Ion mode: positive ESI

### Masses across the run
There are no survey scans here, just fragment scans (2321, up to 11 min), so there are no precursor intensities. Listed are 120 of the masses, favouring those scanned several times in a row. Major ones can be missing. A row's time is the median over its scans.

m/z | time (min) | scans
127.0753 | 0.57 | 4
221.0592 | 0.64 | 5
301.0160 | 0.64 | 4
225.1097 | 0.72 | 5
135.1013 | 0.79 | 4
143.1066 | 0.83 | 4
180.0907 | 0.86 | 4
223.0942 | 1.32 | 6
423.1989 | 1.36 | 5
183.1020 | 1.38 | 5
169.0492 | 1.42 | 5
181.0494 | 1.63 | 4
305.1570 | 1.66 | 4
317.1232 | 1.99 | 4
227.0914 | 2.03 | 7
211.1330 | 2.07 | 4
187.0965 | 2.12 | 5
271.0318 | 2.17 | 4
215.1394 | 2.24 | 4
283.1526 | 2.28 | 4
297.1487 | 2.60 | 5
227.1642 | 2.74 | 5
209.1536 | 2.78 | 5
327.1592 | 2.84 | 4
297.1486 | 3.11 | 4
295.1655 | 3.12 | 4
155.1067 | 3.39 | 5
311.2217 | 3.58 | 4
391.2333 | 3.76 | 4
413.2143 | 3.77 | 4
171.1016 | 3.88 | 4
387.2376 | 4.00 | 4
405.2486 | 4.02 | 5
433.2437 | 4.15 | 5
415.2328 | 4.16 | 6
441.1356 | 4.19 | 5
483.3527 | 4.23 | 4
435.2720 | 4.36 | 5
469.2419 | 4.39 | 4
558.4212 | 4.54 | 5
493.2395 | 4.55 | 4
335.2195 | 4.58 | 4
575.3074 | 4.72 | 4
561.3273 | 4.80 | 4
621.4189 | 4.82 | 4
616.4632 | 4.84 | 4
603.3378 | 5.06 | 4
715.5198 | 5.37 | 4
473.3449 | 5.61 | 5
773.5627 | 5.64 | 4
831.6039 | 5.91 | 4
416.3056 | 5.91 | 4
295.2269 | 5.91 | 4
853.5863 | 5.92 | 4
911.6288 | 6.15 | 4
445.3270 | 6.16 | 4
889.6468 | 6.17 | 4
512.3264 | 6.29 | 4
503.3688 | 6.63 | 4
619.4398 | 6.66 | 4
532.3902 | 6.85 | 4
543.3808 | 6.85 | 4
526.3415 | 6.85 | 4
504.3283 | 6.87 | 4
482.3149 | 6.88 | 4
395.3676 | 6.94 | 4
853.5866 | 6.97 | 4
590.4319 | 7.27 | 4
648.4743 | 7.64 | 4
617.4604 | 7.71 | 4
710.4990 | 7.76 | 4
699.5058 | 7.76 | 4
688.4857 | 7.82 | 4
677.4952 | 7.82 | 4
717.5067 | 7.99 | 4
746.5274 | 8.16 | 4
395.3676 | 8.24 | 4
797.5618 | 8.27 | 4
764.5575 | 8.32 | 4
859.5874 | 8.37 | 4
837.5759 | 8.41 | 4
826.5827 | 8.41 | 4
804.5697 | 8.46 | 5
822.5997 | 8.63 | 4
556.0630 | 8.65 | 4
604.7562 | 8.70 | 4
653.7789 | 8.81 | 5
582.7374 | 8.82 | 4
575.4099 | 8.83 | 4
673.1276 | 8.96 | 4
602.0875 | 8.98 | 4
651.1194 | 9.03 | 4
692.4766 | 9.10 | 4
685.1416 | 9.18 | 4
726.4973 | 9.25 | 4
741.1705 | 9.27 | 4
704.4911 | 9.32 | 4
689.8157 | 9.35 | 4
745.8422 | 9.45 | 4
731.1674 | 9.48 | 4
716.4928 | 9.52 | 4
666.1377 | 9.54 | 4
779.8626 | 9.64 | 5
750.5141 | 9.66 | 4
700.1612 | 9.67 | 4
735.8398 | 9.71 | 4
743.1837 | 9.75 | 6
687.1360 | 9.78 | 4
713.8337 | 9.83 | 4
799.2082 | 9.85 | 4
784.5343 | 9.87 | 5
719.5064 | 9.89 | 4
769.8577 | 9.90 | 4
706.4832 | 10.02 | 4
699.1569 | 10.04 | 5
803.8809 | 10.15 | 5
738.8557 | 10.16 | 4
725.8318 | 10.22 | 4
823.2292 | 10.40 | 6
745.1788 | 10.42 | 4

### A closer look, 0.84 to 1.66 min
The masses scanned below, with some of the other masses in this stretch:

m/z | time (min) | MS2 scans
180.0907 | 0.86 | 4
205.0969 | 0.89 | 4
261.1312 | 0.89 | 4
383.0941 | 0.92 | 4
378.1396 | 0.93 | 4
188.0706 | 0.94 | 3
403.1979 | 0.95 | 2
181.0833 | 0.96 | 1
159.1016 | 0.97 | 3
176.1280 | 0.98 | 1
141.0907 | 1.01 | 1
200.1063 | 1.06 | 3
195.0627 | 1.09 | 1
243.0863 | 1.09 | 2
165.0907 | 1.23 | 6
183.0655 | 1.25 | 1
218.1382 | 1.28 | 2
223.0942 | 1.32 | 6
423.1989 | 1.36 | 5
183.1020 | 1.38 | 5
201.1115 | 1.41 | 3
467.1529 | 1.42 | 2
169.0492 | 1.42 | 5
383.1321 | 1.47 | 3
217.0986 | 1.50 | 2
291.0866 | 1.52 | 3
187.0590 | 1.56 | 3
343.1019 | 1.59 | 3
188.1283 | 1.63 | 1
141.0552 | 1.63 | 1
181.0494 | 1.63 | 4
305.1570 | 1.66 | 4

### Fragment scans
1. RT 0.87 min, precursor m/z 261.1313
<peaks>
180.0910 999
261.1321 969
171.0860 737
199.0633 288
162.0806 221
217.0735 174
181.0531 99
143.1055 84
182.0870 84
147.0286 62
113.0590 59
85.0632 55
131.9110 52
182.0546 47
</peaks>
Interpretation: Ion formula probably C10H22NaO6+. Another ion of the same compound would help confirm this.

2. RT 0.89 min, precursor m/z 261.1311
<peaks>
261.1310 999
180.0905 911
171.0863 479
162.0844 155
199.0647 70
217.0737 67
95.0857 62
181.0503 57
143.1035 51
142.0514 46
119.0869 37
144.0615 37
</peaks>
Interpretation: The ion is C10H22NaO6+. Another ion of the same compound would help confirm this.

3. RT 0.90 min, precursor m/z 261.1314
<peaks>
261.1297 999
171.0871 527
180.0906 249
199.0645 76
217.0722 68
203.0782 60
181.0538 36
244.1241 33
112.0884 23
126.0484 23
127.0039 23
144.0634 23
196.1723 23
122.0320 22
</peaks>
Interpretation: The ion is C10H22NaO6+. Another ion of the same compound would help confirm this.

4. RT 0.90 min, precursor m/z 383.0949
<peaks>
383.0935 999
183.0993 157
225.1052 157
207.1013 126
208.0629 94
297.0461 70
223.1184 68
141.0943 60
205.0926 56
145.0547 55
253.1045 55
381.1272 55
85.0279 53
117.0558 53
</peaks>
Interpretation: Ion formula probably C15H20NaO10+. This scan alone may not settle the call.

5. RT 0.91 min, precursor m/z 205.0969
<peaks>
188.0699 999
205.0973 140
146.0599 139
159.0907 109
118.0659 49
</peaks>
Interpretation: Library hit: Tryptophan; C11H12N2O2; [M+H]+; NC(Cc1c[nH]c2ccccc12)C(=O)O. Ambiguous: O=C(O)CNCc1c[nH]c2ccccc12 fits too. Belongs to Organoheterocyclic compounds > Indoles and derivatives.
Annotated peaks: 118.0659 = C8H8N+ | 146.0599 = C9H8NO+ | 159.0907 = C10H11N2+ | 188.0699 = C11H10NO2+ | 205.0973 = C11H13N2O2+ (precursor)

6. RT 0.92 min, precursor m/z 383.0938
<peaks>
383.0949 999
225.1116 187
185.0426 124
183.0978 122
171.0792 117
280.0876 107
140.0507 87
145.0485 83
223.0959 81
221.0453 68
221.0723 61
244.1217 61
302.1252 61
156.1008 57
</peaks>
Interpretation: Ion formula probably C15H20NaO10+. Another ion of the same compound would help confirm this.

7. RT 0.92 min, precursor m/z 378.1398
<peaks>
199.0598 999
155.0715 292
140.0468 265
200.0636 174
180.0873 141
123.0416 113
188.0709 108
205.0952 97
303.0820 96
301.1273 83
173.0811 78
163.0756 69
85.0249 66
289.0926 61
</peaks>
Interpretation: Ion C15H24NO10+, likely [M+NH4]+ of C15H20O10; structure open. Confidence 0.82.
Annotated peaks: 140.0468 = C7H8O3+• | 163.0756 = C10H11O2+ | 173.0811 = C8H13O4+ | 180.0873 = C6H14NO5+ | 188.0709 = C11H10NO2+ | 199.0598 = C9H11O5+ | 289.0926 = C12H17O8+ | 301.1273 = C14H21O7+
Ranked candidates for C15H20O10 [M+NH4]+: Glucosyringic acid, COc1cc(C(=O)O)cc(OC)c1OC1OC(CO)C(O)C(O)C1O, p=19% | Benzoic acid + 1O, 2MeO, O-Hex, COc1cc(C(=O)OC2OC(CO)C(O)C(O)C2O)cc(OC)c1O, p=4% | none of these, p=77%

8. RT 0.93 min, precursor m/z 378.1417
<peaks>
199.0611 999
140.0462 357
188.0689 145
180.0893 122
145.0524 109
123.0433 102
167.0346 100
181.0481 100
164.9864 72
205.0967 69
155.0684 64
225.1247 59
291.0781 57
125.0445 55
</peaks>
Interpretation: Ion formula probably C19H21N3NaO4+. This scan alone may not settle the call. Confidence 0.81.
Annotated peaks: 123.0433 = C7H7O2+ | 145.0524 = C9H7NO+• | 155.0684 = C6H12NaO3+ | 167.0346 = C8H7O4+ | 180.0893 = C9H12N2O2+• | 181.0481 = C7H7N3O3+• | 188.0689 = C9H11NNaO2+ | 199.0611 = C10H10NNaO2+• | 205.0967 = C11H13N2O2+ | 225.1247 = C14H18NaO+

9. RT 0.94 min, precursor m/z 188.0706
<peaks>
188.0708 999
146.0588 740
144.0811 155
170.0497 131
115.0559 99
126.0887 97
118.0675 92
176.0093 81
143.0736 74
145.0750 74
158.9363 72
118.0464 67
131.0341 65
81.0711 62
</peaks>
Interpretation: Elutes with scan 5, and together they fit one molecule, C11H12N2O2, as [M+H]+ there and [M+H-NH3]+ here. The ion is then C11H10NO2+.

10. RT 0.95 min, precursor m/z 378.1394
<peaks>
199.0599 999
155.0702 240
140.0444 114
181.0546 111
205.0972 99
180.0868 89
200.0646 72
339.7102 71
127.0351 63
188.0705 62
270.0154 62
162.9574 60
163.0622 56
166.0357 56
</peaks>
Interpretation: Ion C15H24NO10+, likely [M+NH4]+ of C15H20O10; structure open. Confidence 0.86.
Annotated peaks: 155.0702 = C8H11O3+ | 180.0868 = C6H14NO5+ | 188.0705 = C11H10NO2+ | 199.0599 = C9H11O5+
Ranked candidates for C15H20O10 [M+NH4]+: Glucosyringic acid, COc1cc(C(=O)O)cc(OC)c1OC1OC(CO)C(O)C(O)C1O, p=10% | Benzoic acid + 1O, 2MeO, O-Hex, COc1cc(C(=O)OC2OC(CO)C(O)C(O)C2O)cc(OC)c1O, p=5% | none of these, p=85%

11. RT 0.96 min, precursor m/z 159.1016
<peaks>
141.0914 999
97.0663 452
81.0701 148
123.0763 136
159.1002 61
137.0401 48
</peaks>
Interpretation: Ion C8H15O3+, likely [M+H]+ of C8H14O3; structure open. This scan alone may not settle the call. Confidence 0.92.
Annotated peaks: 81.0701 = C6H9+ | 141.0914 = C8H13O2+ | 159.1002 = C8H15O3+ (precursor)

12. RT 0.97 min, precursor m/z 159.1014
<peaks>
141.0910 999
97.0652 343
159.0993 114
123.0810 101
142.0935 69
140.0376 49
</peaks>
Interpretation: The ion is C8H15O3+. This scan alone may not settle the call. Confidence 0.93.
Annotated peaks: 97.0652 = C6H9O+ | 123.0810 = C8H11O+ | 141.0910 = C8H13O2+

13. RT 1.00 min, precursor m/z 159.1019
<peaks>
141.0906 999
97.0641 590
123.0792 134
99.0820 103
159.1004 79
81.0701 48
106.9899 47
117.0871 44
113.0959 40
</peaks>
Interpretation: Ion C8H15O3+, likely [M+H]+ of C8H14O3; structure open. This scan alone may not settle the call. Confidence 0.81.
Annotated peaks: 81.0701 = C6H9+ | 97.0641 = C6H9O+ | 113.0959 = C7H13O+ | 141.0906 = C8H13O2+ | 159.1004 = C8H15O3+ (precursor)

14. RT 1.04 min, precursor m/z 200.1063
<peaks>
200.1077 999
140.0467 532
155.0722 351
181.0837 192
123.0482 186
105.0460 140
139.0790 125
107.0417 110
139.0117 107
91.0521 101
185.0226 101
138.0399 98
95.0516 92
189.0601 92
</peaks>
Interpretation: Ion formula probably C13H14NO+. This scan alone may not settle the call.

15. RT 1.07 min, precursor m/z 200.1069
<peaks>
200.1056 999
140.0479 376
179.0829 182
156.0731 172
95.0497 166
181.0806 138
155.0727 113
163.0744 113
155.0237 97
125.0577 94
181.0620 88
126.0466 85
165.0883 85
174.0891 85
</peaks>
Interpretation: Ion formula probably C13H14NO+.

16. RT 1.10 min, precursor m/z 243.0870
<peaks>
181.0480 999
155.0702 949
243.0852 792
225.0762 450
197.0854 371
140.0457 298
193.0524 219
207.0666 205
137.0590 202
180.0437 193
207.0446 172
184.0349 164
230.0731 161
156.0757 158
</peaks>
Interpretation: Ion formula probably C11H15O6+.

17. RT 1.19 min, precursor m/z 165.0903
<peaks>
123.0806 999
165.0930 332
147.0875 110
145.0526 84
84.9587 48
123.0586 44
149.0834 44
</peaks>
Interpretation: The ion is C10H13O2+. This scan alone may not settle the call. Confidence 0.90.
Annotated peaks: 123.0806 = C8H11O+

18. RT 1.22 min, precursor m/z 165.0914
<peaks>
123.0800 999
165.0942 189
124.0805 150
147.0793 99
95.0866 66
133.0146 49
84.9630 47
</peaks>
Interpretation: The ion is C10H13O2+. This scan alone may not settle the call. Confidence 0.96.
Annotated peaks: 123.0800 = C8H11O+

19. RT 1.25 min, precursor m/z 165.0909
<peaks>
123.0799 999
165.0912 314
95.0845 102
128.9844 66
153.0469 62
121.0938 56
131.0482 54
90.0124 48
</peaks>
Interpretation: Ion C10H13O2+, likely [M+H]+ of C10H12O2; structure open. Confidence 0.72.
Annotated peaks: 95.0845 = C7H11+ | 123.0799 = C8H11O+ | 131.0482 = C9H7O+ | 165.0912 = C10H13O2+ (precursor)

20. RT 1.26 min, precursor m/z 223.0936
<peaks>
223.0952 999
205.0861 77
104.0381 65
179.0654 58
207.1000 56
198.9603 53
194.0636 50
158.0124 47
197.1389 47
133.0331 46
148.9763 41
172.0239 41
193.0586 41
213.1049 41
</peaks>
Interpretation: Ion formula probably C10H16NaO4+. This scan alone may not settle the call.

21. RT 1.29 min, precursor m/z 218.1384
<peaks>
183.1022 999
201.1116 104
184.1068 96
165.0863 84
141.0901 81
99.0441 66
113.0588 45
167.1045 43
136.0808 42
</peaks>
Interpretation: Ion C10H20NO4+, likely [M+NH4]+ of C10H16O4; structure open. This scan alone may not settle the call. Confidence 0.92.
Annotated peaks: 99.0441 = C5H7O2+ | 113.0588 = C6H9O2+ | 141.0901 = C8H13O2+ | 183.1022 = C10H15O3+ | 201.1116 = C10H17O4+
Ranked candidates for C10H16O4 [M+NH4]+: 6,9-dioxo-decanoic acid, CC(=O)CCC(=O)CCCCC(=O)O, p=6% | 2-[1-(carboxymethyl)cyclohexyl]acetic acid, O=C(O)CC1(CC(=O)O)CCCCC1, p=4% | CC12CCC3(C)C(C)(OOC3(C)O1)O2, p=3% | none of these, p=87%

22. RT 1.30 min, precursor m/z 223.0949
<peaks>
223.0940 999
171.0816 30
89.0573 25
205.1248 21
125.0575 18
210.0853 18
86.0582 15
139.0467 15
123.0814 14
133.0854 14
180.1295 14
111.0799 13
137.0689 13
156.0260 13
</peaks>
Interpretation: Appears at about the same time as scan 21, and together they fit one molecule, C10H16O4, as [M+NH4]+ there and [M+Na]+ here. So this ion is probably C10H16NaO4+.

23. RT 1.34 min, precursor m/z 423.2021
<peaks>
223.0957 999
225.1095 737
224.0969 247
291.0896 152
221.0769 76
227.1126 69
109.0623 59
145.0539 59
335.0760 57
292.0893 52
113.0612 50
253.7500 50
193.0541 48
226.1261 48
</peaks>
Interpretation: Comes out with scan 21, and together they fit one molecule, C10H16O4, as [M+NH4]+ there and [2M+Na]+ here. Going by this scan only: Ion formula probably C22H31O8+. The call may need more than this one scan. Much of the strong signal is not assigned to this ion.

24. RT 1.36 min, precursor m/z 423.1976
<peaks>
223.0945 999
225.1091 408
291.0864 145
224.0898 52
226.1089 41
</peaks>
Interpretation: Elutes with scan 21, and together they fit one molecule, C10H16O4, as [M+NH4]+ there and [2M+Na]+ here. So this ion is probably C20H32NaO8+.
Annotated peaks: 223.0945 = C10H16NaO4+ | 225.1091 = C10H18NaO4+

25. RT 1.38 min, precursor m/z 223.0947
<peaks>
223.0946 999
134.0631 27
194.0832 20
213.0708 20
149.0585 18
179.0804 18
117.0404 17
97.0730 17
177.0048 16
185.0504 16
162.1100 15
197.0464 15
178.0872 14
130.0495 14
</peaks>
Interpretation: Comes out with scan 21, and the two masses fit one molecule, C10H16O4, as [M+NH4]+ there and [M+Na]+ here. The ion is then C10H16NaO4+.

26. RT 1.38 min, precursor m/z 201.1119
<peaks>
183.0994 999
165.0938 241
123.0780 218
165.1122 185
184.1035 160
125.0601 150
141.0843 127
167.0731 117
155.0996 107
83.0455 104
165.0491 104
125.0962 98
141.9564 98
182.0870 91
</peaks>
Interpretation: Ion formula probably C10H17O4+.

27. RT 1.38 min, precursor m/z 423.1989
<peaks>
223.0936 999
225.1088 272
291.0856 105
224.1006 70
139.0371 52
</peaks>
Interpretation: Comes out with scan 21, and together they fit one molecule, C10H16O4, as [M+NH4]+ there and [2M+Na]+ here. So this ion is probably C20H32NaO8+.
Annotated peaks: 139.0371 = C5H8NaO3+ | 223.0936 = C10H16NaO4+ | 225.1088 = C10H18NaO4+

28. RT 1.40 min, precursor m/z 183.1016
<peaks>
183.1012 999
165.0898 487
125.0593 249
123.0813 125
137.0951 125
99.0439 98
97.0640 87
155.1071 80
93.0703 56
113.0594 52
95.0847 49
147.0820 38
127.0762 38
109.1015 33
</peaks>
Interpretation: Ion C10H15O3+, likely [M+H]+ of C10H14O3; structure open. This scan alone may not settle the call. Confidence 0.89.
Annotated peaks: 93.0703 = C7H9+ | 95.0847 = C7H11+ | 97.0640 = C6H9O+ | 99.0439 = C5H7O2+ | 109.1015 = C8H13+ | 113.0594 = C6H9O2+ | 125.0593 = C7H9O2+ | 127.0762 = C7H11O2+ | 137.0951 = C9H13O+ | 155.1071 = C9H15O2+ | 183.1012 = C10H15O3+ (precursor)

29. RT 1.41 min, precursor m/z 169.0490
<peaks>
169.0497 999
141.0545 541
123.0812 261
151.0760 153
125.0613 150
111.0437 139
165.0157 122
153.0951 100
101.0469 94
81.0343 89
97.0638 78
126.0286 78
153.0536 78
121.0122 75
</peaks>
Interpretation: Ion formula probably C8H9O4+.

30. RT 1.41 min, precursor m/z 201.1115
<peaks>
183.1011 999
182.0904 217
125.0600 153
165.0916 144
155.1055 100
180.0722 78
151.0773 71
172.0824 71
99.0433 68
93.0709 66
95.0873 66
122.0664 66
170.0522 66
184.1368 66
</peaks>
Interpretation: Ion formula probably C10H17O4+. Confidence 0.83.
Annotated peaks: 99.0433 = C5H7O2+ | 125.0600 = C7H9O2+ | 155.1055 = C9H15O2+ | 165.0916 = C10H13O2+ | 183.1011 = C10H15O3+

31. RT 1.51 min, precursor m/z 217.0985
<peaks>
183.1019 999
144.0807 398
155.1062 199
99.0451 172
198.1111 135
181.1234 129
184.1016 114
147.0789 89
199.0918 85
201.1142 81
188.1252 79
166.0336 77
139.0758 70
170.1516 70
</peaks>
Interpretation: Small ions: 155.1062 C9H15O2+, 144.0807 C10H10N+, 139.0758 C8H11O2+. No confident formula. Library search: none.

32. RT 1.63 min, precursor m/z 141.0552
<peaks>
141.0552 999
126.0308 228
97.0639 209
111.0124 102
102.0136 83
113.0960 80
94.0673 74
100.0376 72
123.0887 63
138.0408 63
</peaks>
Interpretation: Ion formula probably C7H9O3+. This scan alone may not settle the call.

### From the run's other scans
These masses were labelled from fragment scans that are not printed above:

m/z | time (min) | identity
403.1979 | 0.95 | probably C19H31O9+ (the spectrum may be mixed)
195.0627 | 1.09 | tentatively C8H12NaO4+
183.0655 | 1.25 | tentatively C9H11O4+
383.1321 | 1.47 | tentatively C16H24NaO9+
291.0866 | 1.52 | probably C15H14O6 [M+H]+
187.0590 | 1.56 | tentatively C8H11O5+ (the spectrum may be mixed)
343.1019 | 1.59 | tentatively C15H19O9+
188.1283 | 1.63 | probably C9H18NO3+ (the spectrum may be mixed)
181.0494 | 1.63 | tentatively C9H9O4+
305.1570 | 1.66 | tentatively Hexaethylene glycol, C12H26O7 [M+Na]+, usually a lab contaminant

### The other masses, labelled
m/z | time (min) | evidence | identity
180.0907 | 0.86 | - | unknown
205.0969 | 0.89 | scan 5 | putatively Tryptophan or an isomer, C11H12N2O2 [M+H]+
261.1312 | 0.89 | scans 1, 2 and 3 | tentatively C10H22NaO6+
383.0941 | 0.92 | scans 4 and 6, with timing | probably [M+Na]+ of the molecule that gives 378.1396 (C15H20O10)
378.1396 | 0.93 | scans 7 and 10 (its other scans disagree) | probably C15H20O10 [M+NH4]+
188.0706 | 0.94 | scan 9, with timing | probably [M+H-NH3]+ of the molecule that gives 205.0969 (putatively Tryptophan or an isomer)
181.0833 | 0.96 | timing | probably [M+Na]+ of the molecule that gives 159.1016 (C8H14O3)
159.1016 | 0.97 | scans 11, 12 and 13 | probably C8H14O3 [M+H]+
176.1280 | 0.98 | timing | probably [M+NH4]+ of the molecule that gives 159.1016 (C8H14O3)
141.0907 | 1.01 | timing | probably [M+H-H2O]+ of the molecule that gives 159.1016 (C8H14O3)
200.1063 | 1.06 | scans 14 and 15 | tentatively C13H14NO+
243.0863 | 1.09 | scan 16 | tentatively C11H15O6+
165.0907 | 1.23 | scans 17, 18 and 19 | probably C10H12O2 [M+H]+
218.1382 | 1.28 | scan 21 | probably C10H16O4 [M+NH4]+
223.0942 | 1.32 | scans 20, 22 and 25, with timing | probably [M+Na]+ of the molecule that gives 218.1382 (C10H16O4)
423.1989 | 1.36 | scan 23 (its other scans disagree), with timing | tentatively C22H31O8+ (the spectrum may be mixed), though it may just be [2M+Na]+ of the molecule that gives 218.1382 (C10H16O4)
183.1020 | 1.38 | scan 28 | probably C10H14O3 [M+H]+
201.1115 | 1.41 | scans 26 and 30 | tentatively C10H17O4+
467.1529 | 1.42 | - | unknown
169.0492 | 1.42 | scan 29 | tentatively C8H9O4+
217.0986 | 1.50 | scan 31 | unknown
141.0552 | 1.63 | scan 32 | tentatively C7H9O3+

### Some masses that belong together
- At 0.89 min, 2 masses probably come from one molecule, putatively Tryptophan or an isomer (C11H12N2O2): 205.0969 [M+H]+ and 188.0706 [M+H-NH3]+.
- At 0.93 min, 2 masses probably come from one molecule, C15H20O10: 378.1396 [M+NH4]+ and 383.0941 [M+Na]+.
- At 0.97 min, 4 masses probably come from one molecule, C8H14O3: 159.1016 [M+H]+, 181.0833 [M+Na]+, 176.1280 [M+NH4]+ and 141.0907 [M+H-H2O]+.
- At 1.28 min, 2 masses probably come from one molecule, C10H16O4: 218.1382 [M+NH4]+ and 223.0942 [M+Na]+.